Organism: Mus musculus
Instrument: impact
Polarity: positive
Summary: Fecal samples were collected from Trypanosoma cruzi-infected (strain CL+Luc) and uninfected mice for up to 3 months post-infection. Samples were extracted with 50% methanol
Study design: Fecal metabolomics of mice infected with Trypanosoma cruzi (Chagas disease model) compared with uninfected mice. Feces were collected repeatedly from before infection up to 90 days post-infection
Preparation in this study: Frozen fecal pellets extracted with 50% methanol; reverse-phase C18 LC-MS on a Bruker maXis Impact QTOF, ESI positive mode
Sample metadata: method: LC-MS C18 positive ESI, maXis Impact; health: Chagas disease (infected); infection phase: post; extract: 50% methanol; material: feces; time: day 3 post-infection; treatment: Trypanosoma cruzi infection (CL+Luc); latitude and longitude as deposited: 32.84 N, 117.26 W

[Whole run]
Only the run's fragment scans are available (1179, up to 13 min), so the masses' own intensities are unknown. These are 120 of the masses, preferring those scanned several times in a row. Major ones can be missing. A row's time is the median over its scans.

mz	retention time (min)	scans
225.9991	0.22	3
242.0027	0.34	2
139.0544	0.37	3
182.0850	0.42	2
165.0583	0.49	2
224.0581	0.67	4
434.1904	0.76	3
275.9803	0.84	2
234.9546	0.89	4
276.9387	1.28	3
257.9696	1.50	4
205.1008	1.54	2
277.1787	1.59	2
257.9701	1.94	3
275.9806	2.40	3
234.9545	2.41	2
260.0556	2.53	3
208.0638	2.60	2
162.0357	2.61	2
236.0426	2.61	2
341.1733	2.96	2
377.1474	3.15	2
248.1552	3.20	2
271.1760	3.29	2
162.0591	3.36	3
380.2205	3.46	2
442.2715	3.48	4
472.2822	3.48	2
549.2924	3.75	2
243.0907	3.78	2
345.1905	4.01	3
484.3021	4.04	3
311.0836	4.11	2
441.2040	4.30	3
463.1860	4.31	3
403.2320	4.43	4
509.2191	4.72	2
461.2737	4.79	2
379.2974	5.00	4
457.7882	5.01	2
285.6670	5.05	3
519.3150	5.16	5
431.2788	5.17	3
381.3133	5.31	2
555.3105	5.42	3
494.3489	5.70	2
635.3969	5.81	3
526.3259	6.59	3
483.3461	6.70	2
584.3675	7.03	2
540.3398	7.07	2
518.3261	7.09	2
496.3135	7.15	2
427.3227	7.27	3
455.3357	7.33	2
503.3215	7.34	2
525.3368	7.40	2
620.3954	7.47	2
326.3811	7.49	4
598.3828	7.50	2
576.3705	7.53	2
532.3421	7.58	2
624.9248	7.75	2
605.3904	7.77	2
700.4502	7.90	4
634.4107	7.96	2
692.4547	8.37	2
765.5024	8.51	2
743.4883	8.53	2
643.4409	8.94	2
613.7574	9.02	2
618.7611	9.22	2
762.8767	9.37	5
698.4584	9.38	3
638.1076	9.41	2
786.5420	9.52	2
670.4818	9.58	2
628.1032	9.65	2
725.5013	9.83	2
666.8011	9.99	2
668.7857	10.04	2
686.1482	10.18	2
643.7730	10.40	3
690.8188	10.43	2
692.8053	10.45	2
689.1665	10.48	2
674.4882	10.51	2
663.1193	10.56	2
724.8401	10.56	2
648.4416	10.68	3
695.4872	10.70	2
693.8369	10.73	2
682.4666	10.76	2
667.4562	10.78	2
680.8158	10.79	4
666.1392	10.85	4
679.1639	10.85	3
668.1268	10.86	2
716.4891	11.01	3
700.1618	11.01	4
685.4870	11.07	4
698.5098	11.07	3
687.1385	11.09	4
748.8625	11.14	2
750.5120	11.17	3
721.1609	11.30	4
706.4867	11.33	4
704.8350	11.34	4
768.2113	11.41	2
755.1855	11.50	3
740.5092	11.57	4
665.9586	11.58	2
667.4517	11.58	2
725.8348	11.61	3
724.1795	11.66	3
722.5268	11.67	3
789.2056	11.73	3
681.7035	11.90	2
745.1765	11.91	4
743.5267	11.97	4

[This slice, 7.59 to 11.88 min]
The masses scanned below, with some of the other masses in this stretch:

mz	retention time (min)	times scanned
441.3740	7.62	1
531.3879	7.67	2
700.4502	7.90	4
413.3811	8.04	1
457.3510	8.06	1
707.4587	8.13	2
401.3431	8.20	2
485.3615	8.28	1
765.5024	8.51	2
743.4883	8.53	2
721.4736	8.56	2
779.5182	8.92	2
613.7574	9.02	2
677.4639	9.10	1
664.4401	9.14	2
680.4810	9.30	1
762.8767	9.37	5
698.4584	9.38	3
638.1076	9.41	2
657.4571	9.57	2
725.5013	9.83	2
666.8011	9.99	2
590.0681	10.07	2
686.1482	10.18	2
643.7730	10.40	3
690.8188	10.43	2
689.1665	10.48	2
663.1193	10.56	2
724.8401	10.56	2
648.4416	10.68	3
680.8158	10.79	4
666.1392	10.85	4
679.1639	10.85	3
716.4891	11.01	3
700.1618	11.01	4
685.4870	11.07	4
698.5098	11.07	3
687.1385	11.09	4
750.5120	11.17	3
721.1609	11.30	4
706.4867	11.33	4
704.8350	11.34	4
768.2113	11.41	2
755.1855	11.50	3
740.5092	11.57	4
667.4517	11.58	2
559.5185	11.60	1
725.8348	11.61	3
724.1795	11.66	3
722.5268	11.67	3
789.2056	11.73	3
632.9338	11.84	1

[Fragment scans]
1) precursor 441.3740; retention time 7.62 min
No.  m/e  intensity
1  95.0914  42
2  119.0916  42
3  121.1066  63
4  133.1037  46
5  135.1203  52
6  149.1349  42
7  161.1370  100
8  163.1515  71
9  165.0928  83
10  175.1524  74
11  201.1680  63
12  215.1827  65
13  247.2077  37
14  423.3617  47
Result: The ion is C30H49O2+. Some main peaks are unassigned, so the spectrum may be mixed.

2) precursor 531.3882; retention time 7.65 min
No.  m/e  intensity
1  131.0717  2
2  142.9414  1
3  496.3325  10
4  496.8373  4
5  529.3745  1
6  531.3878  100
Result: Tentative composition C27H56NaO8+. This ion alone may not settle the call.

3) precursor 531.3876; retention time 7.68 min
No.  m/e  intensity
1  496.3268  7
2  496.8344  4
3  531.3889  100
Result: Tentative composition C27H56NaO8+. This ion alone may not settle the call.

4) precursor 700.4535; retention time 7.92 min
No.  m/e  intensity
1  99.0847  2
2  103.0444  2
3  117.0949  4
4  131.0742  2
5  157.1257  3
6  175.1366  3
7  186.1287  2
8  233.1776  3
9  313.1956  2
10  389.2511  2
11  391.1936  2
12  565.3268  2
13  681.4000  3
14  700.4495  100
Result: Formula: undetermined. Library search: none.

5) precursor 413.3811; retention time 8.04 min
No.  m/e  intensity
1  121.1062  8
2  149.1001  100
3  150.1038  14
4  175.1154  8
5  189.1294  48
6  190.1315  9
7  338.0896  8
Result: Tentative composition C29H49O+. A better scan would help confirm this.

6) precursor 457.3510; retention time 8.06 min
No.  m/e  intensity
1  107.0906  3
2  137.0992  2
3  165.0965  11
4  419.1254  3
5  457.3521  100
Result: Tentative composition C26H49O6+. A better scan would help confirm this.

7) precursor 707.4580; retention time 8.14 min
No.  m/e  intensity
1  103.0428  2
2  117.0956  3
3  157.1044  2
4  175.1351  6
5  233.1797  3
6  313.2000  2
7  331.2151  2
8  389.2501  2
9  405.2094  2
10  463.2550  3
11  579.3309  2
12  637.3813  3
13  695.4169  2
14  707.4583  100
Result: Tentative composition C34H68NaO13+. A better scan would help confirm this. (p = 0.60).
Peak assignments:
- 707.4583 precursor
- 637.3813 C29H58NaO13+
- 463.2550 C20H40NaO10+
- 405.2094 C17H34NaO9+
- 331.2151 C17H31O6+

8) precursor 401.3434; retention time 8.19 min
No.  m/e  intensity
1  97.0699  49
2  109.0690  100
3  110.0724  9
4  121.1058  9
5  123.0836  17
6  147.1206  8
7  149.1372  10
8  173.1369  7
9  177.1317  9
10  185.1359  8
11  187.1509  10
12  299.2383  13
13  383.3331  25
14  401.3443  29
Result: Ion C27H45O2+, likely [M+H]+ of C27H44O2; structure open. Some main peaks are unassigned, so the spectrum may be mixed.

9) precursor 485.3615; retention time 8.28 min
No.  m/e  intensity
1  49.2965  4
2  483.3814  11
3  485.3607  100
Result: The ion is C29H50NaO4+. This ion alone may not settle the call.

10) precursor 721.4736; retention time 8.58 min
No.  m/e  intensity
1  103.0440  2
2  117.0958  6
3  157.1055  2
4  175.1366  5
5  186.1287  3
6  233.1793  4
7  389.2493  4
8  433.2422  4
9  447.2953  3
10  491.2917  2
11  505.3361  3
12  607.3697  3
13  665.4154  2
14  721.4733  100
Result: Losses from the precursor: C4H8 to 665.4154. Formula: undetermined. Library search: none.

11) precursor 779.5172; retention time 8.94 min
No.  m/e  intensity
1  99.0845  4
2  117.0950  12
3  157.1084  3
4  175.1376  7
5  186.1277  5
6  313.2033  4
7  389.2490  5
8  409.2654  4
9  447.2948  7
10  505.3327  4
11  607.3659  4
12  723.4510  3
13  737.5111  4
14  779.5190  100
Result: Losses from the precursor: C2H2O to 737.5111, C4H8 to 723.4510. Formula: undetermined. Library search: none.

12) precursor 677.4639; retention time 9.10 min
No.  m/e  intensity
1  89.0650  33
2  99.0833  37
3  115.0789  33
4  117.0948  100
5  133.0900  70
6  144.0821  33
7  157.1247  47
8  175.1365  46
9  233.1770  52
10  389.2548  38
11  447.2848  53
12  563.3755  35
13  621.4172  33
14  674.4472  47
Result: Formula: undetermined. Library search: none.

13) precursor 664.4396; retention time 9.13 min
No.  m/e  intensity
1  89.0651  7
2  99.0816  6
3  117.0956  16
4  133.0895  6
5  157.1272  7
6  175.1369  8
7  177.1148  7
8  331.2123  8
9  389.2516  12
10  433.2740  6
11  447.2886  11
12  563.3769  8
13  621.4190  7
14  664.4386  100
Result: Tentative composition C30H66NO12S+. The call may need more than this one scan.

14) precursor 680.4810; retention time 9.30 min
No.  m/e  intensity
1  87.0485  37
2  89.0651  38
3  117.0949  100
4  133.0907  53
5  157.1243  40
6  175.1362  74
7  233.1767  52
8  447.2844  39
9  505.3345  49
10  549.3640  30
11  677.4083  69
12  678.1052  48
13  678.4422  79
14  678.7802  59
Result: Formula: undetermined. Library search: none.

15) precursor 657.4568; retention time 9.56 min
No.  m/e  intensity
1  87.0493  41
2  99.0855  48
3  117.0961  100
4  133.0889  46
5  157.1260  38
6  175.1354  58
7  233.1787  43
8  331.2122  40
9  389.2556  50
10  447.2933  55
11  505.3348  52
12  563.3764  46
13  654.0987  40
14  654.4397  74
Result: Tentative composition C34H66NaO10+. The call may need more than this one scan. Some main peaks are unassigned, so the spectrum may be mixed.

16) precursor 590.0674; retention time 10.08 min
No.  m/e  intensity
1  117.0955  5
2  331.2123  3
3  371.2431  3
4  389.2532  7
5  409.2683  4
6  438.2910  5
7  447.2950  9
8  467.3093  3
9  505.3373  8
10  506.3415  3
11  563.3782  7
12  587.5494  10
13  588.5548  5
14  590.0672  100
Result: Reads as inorganic or metal-containing ion. A better scan would help confirm this. (p = 0.78)

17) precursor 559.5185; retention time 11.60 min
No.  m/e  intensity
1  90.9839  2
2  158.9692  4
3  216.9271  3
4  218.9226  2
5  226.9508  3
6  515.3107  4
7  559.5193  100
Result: Reads as inorganic or metal-containing ion. (p = 0.80)

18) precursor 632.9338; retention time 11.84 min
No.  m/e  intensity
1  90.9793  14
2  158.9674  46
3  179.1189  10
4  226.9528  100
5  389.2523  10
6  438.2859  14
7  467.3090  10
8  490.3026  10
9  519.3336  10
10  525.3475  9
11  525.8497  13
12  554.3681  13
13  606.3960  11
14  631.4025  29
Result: Reads as inorganic or metal-containing ion. A better scan would help confirm this. (p = 0.74)

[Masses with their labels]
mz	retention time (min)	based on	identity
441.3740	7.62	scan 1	probably C30H49O2+ (the spectrum may be mixed)
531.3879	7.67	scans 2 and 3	tentatively C27H56NaO8+
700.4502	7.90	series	likely an ethoxylated polymer, one of a series with steps of C2H4O
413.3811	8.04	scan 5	tentatively C29H49O+
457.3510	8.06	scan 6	tentatively C26H49O6+
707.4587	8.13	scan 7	tentatively C34H68NaO13+, in a PEG-type series, so probably a contaminant
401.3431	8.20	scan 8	probably C27H44O2 [M+H]+ (the spectrum may be mixed)
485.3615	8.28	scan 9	probably C29H50NaO4+
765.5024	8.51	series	likely an ethoxylated polymer, one of a series with steps of C2H4O
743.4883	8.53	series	likely an ethoxylated polymer, one of a series with steps of C2H4O
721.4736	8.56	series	likely an ethoxylated polymer, one of a series with steps of C2H4O
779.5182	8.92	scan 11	unassigned
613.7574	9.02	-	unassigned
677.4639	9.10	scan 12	unassigned
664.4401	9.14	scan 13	tentatively C30H66NO12S+
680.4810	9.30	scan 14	unassigned
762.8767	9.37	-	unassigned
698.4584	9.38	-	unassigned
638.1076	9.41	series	likely an ethoxylated polymer, one of a series with steps of C2H4O
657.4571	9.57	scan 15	tentatively C34H66NaO10+ (the spectrum may be mixed), in a PEG-type series, so probably a contaminant
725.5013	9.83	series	likely an ethoxylated polymer, one of a series with steps of C2H4O
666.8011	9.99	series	likely an ethoxylated polymer, one of a series with steps of C2H4O
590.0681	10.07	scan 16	probably an inorganic or metal-containing ion
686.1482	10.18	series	likely an ethoxylated polymer, one of a series with steps of C2H4O
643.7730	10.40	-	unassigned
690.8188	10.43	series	likely an ethoxylated polymer, one of a series with steps of C2H4O
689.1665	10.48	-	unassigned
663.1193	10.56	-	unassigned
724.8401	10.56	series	likely an ethoxylated polymer, one of a series with steps of C2H4O
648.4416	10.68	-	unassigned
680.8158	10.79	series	likely an ethoxylated polymer, one of a series with steps of C2H4O
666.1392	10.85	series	likely an ethoxylated polymer, one of a series with steps of C2H4O
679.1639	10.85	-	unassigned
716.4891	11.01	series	likely an ethoxylated polymer, one of a series with steps of C2H4O
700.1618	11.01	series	likely an ethoxylated polymer, one of a series with steps of C2H4O
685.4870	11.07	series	likely an ethoxylated polymer, one of a series with steps of C2H4O
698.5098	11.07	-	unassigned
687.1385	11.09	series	likely an ethoxylated polymer, one of a series with steps of C2H4O
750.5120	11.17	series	likely an ethoxylated polymer, one of a series with steps of C2H4O
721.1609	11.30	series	likely an ethoxylated polymer, one of a series with steps of C2H4O
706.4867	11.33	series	likely an ethoxylated polymer, one of a series with steps of C2H4O
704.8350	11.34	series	likely an ethoxylated polymer, one of a series with steps of C2H4O
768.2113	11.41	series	likely an ethoxylated polymer, one of a series with steps of C2H4O
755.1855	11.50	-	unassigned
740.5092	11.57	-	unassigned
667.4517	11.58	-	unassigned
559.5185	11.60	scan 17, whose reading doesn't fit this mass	unassigned
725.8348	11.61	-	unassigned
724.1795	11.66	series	likely an ethoxylated polymer, one of a series with steps of C2H4O
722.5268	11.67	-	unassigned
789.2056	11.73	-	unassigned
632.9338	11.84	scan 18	probably an inorganic or metal-containing ion